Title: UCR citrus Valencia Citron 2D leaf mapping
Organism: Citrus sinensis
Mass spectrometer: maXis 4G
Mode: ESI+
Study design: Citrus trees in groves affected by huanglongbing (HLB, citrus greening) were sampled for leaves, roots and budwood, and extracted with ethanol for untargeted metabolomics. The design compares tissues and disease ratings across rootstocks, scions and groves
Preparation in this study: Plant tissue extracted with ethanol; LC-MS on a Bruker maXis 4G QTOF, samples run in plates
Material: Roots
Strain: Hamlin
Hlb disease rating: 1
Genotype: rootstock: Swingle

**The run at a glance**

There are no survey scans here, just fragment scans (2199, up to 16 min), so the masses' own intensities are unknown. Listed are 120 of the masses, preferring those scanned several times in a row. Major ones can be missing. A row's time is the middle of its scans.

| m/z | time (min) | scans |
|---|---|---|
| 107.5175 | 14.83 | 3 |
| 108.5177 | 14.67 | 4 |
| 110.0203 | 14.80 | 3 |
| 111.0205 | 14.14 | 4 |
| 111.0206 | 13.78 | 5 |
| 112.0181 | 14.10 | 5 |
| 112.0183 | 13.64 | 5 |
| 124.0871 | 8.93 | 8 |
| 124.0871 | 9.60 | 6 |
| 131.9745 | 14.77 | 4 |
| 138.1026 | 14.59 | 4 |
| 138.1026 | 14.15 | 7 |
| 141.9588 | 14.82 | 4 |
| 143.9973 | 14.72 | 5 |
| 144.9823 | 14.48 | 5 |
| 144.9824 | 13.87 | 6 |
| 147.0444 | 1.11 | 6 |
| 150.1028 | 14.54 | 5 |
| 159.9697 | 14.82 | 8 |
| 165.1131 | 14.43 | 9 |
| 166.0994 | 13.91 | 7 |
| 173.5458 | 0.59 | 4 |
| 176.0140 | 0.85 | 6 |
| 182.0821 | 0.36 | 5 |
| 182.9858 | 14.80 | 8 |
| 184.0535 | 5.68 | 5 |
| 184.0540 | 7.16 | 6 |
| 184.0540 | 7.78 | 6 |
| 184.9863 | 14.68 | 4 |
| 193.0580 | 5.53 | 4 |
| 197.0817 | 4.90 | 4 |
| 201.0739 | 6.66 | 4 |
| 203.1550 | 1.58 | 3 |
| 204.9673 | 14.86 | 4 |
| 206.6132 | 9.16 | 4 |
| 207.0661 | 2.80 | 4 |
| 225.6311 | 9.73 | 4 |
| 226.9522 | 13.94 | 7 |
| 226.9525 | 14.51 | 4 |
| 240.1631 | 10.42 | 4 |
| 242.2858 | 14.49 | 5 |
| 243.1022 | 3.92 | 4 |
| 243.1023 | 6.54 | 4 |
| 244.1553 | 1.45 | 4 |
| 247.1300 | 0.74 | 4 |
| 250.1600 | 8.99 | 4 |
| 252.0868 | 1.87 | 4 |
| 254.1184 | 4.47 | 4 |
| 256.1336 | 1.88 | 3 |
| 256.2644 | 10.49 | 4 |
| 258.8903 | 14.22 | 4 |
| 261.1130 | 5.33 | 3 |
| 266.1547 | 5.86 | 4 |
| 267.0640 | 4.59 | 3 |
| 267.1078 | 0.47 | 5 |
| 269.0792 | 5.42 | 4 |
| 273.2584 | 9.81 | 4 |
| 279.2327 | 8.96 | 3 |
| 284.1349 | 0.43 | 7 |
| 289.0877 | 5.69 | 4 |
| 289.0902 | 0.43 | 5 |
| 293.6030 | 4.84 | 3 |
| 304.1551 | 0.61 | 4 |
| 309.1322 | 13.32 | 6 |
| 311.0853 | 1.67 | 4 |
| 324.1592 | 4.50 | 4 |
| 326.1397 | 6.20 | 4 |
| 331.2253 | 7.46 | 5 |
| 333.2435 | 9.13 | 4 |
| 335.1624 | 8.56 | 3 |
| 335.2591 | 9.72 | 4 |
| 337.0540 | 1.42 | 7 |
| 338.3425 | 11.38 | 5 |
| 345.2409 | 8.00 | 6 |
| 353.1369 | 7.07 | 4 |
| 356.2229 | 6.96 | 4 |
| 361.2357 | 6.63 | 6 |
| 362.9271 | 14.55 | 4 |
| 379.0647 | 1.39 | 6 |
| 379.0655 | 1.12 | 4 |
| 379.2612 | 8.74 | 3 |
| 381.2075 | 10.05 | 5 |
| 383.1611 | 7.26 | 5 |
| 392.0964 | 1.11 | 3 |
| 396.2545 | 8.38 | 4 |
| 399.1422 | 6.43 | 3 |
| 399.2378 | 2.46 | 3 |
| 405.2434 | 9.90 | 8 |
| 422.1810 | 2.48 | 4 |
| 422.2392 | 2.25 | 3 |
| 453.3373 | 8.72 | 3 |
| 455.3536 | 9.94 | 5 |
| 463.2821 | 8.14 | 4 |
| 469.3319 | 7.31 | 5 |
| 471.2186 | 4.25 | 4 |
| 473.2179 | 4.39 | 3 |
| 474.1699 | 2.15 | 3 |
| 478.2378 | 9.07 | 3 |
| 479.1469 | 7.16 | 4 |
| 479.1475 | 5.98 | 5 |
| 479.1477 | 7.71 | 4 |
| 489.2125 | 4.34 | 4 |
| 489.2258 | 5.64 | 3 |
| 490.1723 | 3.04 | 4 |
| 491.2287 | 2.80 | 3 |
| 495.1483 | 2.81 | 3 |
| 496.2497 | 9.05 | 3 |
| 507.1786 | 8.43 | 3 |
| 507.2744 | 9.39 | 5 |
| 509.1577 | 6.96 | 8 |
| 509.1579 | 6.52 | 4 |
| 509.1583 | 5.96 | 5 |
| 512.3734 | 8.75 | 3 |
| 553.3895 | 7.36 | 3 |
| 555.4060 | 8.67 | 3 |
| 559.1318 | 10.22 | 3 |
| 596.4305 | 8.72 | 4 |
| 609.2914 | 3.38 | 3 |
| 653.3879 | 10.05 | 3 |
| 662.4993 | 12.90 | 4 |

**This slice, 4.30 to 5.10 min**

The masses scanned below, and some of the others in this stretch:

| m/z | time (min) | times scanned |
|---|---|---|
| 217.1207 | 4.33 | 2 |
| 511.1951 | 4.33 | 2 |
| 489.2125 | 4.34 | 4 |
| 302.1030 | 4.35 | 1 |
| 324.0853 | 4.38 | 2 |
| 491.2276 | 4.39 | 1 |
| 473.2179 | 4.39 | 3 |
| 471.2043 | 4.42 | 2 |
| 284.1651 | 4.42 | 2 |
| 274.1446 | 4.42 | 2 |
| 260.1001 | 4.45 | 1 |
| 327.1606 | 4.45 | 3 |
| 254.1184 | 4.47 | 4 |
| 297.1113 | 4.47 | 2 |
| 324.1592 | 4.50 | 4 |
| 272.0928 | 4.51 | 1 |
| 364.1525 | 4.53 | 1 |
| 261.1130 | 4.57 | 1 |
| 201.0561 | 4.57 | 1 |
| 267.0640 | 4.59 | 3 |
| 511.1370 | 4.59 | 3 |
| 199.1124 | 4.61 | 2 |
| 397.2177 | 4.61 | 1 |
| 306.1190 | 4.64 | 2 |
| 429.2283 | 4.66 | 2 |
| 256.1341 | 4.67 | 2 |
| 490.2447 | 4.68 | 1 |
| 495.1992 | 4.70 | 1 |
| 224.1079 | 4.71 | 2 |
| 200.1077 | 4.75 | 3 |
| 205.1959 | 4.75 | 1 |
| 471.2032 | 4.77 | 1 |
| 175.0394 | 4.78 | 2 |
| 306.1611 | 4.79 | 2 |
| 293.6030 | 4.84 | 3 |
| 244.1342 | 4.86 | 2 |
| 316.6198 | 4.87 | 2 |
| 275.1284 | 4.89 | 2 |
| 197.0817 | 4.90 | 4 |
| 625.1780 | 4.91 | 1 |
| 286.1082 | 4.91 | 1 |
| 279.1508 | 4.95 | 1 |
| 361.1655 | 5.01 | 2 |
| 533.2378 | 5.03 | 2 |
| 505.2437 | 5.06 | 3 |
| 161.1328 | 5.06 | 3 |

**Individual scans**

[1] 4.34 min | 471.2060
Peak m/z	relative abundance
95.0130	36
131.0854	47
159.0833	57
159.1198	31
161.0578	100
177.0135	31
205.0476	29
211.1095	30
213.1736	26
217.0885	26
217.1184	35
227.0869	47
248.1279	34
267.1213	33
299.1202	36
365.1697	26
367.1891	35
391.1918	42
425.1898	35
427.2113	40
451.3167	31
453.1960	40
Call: Tentative composition C26H31O8+. This scan alone may not settle the call.

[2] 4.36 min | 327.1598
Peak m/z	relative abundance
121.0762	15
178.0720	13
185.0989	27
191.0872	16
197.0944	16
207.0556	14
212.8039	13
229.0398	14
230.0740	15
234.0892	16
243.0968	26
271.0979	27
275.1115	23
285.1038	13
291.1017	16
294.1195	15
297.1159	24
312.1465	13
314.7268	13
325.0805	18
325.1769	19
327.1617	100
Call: Tentative composition C20H23O4+. Much of the strong signal is not assigned to this ion.

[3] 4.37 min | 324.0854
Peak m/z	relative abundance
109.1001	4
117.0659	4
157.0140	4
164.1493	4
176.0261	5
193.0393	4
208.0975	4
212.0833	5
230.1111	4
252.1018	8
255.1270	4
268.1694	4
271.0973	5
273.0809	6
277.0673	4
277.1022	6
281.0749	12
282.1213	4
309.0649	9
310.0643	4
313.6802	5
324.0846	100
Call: The ion is C16H15NNaO5+. Another ion of the same compound would help confirm this.

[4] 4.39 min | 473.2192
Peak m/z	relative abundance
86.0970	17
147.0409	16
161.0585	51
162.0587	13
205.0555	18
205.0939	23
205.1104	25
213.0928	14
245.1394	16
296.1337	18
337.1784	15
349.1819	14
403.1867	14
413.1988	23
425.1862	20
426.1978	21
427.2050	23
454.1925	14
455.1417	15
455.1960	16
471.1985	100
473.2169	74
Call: Mass differences fit C2H4O2 to 413.1988. Small ions: 86.0970 C5H12N+. Possible markers: 86.0970 (leucine or isoleucine immonium). No formula scored well. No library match.

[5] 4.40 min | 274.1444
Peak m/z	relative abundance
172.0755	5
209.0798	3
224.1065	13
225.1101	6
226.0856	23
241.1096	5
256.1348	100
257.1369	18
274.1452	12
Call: Likely formula C16H19NO3 ([M+H]+, ion C16H20NO3+). Likely class: Quinolines and derivatives.
Possible structures for C16H19NO3 [M+H]+ (probability):
COc1c(C=CC(C)(C)O)c(=O)n(C)c2ccccc12 (0.45)
something else (0.55)
Peaks:
172.0755 C11H10NO+
224.1065 C15H14NO+
226.0856 C14H12NO2+
256.1348 C16H18NO2+ (loss of H2O)
274.1452 precursor

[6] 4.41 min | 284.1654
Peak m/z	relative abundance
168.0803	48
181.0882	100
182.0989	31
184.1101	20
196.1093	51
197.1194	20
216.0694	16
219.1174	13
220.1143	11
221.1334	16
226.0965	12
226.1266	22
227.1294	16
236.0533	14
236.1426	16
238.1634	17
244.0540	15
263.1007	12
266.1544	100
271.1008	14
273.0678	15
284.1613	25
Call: Likely formula C18H21NO2 ([M+H]+, ion C18H22NO2+).
Possible structures for C18H21NO2 [M+H]+ (probability):
2-tert-butyl-1,2,3,4-tetrahydroacridine-9-carboxylic acid, CC(C)(C)C1CCc2nc3ccccc3c(C(=O)O)c2C1 (0.10)
something else (0.90)
Peaks:
168.0803 C12H10N+
219.1174 C17H15+
220.1143 C16H14N+
221.1334 C17H17+ (loss of CH5NO2)
236.1426 C17H18N+ (loss of CH4O2)
266.1544 C18H20NO+ (loss of H2O)

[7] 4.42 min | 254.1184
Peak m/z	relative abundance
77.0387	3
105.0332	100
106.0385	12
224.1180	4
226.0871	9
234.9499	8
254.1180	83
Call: The ion is C16H16NO2+. This scan alone may not settle the call.
Peaks:
105.0332 C7H5O+
226.0871 C14H12NO2+ (loss of C2H4)
254.1180 precursor

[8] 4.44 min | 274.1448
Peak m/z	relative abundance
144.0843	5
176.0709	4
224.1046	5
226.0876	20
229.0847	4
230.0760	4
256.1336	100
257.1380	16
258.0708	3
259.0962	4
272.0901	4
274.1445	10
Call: Likely formula C16H19NO3 ([M+H]+, ion C16H20NO3+). This scan alone may not settle the call.
Peaks:
176.0709 C10H10NO2+ (loss of C6H10O)
226.0876 C14H12NO2+
229.0847 C14H13O3+ (loss of C2H7N)
256.1336 C16H18NO2+ (loss of H2O)
274.1445 precursor

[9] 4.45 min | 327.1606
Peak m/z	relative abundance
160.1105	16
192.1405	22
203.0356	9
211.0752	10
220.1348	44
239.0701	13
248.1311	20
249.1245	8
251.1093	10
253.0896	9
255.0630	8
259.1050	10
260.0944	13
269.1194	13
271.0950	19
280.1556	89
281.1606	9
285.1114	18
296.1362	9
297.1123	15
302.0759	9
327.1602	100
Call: The ion is C20H23O4+. This scan alone may not settle the call.

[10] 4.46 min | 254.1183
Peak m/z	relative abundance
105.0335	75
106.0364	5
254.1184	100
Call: The ion is C16H16NO2+.
Peaks:
105.0335 C7H5O+
254.1184 precursor

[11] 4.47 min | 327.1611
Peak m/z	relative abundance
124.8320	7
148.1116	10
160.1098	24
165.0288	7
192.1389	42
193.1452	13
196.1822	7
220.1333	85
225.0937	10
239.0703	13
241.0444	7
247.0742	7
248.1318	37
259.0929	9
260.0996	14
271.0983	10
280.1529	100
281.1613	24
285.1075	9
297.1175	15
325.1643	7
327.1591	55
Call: The ion is C20H23O4+. This scan alone may not settle the call. Much of the strong signal is not assigned to this ion.

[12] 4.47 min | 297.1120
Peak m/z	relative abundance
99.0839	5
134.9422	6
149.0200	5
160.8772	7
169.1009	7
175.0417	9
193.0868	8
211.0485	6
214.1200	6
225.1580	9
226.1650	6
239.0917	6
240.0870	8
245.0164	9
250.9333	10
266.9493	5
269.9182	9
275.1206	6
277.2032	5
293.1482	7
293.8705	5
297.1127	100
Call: Tentative composition C16H18NaO4+. Another ion of the same compound would help confirm this.

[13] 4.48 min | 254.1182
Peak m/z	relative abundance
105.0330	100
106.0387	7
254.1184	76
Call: The ion is C16H16NO2+. This scan alone may not settle the call.
Peaks:
105.0330 C7H5O+
254.1184 precursor

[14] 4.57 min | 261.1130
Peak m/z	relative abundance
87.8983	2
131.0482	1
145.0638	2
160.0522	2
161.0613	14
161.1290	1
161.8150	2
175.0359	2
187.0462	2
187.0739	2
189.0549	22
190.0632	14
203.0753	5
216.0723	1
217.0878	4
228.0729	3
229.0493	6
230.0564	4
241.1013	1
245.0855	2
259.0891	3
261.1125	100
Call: Likely formula C15H16O4 ([M+H]+, ion C15H17O4+).
Peaks:
131.0482 C9H7O+
145.0638 C10H9O+
161.0613 C10H9O2+
187.0739 C12H11O2+ (loss of C3H6O2)
189.0549 C11H9O3+ (loss of C4H8O)
217.0878 C13H13O3+ (loss of C2H4O)
261.1125 precursor

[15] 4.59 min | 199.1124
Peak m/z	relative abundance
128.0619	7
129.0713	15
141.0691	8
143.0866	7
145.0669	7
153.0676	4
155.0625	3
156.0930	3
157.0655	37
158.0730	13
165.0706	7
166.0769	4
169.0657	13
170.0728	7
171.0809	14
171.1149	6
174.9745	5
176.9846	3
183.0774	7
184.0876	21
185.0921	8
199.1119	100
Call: The ion is C14H15O+.
Peaks:
129.0713 C10H9+ (loss of C4H6O)
141.0691 C11H9+ (loss of C3H6O)
143.0866 C11H11+ (loss of C3H4O)
157.0655 C11H9O+ (loss of C3H6)
165.0706 C13H9+
169.0657 C12H9O+ (loss of C2H6)
171.0809 C12H11O+ (loss of C2H4)
199.1119 precursor

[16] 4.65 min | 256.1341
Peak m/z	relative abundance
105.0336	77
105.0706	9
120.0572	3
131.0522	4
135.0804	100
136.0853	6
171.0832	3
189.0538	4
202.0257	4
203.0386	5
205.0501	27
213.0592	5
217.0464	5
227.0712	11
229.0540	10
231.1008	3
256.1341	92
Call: The ion is C16H18NO2+. Likely class: Benzene and substituted derivatives.
Peaks:
105.0336 C7H5O+
105.0706 C8H9+
135.0804 C9H11O+
256.1341 precursor

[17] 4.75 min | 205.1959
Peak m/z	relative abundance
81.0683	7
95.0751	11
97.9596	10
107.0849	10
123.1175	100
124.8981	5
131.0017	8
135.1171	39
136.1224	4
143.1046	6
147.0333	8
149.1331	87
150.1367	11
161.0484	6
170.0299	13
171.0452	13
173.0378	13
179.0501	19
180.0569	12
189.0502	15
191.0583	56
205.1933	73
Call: The ion is C15H25+.
Peaks:
107.0849 C8H11+ (loss of C7H14)
123.1175 C9H15+ (loss of C6H10)
135.1171 C10H15+ (loss of C5H10)
149.1331 C11H17+ (loss of C4H8)
205.1933 precursor

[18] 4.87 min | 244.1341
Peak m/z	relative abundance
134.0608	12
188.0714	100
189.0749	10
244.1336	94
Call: Likely formula C15H17NO2 ([M+H]+, ion C15H18NO2+). Likely class: Quinolines and derivatives.
Possible structures for C15H17NO2 [M+H]+ (probability):
Cn1c(=O)c2c(c3ccccc31)OC(C)(C)CC2 (0.20)
something else (0.80)
Peaks:
134.0608 C8H8NO+
188.0714 C11H10NO2+ (loss of C4H8)
244.1336 precursor

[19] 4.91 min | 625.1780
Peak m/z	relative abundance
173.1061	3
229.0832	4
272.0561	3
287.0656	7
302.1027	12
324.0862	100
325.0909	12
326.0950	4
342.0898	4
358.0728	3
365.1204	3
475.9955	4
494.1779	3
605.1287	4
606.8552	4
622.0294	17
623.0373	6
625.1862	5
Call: The ion is C32H30N2NaO10+.

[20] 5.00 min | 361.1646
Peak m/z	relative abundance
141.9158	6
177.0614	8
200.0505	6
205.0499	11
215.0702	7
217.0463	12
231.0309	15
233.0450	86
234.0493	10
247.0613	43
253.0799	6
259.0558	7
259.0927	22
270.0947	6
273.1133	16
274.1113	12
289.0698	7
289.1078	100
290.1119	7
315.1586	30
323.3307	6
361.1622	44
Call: Likely formula C20H24O6 ([M+H]+, ion C20H25O6+).
Peaks:
205.0499 C11H9O4+
215.0702 C13H11O3+
231.0309 C12H7O5+
233.0450 C12H9O5+
247.0613 C13H11O5+
273.1133 C16H17O4+ (loss of C4H8O2)
289.0698 C15H13O6+ (loss of C5H12)
289.1078 C16H17O5+ (loss of C4H8O)
315.1586 C19H23O4+ (loss of CH2O2)
361.1622 precursor

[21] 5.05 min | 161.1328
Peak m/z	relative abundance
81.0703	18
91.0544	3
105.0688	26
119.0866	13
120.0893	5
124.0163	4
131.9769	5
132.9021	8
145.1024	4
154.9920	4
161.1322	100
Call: The ion is C12H17+.
Peaks:
81.0703 C6H9+ (loss of C6H8)
91.0544 C7H7+ (loss of C5H10)
105.0688 C8H9+ (loss of C4H8)
119.0866 C9H11+ (loss of C3H6)
145.1024 C11H13+ (loss of CH4)
161.1322 precursor

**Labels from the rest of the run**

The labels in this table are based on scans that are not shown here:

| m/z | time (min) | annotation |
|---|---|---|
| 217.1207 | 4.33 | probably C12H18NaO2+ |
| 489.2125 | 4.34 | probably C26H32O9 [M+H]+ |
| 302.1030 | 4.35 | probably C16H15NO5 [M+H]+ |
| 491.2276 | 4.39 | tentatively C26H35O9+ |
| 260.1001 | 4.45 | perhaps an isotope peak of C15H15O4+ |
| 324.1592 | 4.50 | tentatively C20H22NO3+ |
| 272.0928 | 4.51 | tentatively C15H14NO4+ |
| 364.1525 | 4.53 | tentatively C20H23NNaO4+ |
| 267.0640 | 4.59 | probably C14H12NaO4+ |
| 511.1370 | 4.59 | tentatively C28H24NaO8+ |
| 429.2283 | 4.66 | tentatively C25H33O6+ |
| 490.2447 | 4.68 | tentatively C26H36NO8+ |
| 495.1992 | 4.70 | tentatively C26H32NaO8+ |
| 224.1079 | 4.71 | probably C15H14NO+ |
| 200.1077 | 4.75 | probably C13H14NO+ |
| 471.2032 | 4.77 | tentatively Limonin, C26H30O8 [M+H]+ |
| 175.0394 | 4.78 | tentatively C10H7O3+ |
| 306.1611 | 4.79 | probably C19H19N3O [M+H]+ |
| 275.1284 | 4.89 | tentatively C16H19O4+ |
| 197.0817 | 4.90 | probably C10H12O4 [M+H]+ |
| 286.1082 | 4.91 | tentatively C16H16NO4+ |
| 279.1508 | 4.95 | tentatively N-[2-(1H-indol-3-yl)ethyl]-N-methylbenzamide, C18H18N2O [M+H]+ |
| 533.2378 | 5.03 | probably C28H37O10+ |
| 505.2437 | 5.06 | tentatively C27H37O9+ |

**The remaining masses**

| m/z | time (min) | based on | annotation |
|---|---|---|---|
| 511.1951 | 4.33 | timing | probably [M+Na]+ of the molecule that gives 489.2125 (C26H32O9) |
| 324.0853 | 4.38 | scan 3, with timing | probably [M+Na]+ of the molecule that gives 302.1030 (C16H15NO5) |
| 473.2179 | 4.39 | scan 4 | unknown |
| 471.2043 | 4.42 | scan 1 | tentatively C26H31O8+ |
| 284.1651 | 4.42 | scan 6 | probably C18H21NO2 [M+H]+ |
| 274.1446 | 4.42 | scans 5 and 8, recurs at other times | probably C16H19NO3 [M+H]+ (perhaps background, or a peak's tail) |
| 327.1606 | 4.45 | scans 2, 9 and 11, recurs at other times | tentatively C20H23O4+ (the spectrum may be mixed) (perhaps background, or a peak's tail) |
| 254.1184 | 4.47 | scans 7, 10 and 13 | probably C16H16NO2+ |
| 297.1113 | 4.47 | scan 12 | tentatively C16H18NaO4+ |
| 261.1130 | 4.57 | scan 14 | probably C15H16O4 [M+H]+ |
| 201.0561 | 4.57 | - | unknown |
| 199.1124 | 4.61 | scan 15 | C14H15O+ |
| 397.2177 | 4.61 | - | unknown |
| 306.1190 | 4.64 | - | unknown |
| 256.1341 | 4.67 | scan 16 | C16H18NO2+ |
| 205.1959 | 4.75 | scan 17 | C15H25+ |
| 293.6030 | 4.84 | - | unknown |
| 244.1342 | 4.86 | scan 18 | probably C15H17NO2 [M+H]+ |
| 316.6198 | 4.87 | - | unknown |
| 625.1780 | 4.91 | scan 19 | C32H30N2NaO10+ |
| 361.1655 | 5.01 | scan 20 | probably C20H24O6 [M+H]+ |
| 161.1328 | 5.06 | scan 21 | C12H17+ |

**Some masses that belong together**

- At 4.34 min, 2 masses probably come from one molecule, C26H32O9: 489.2125 [M+H]+ and 511.1951 [M+Na]+.
- At 4.35 min, 2 masses probably come from one molecule, C16H15NO5: 302.1030 [M+H]+ and 324.0853 [M+Na]+.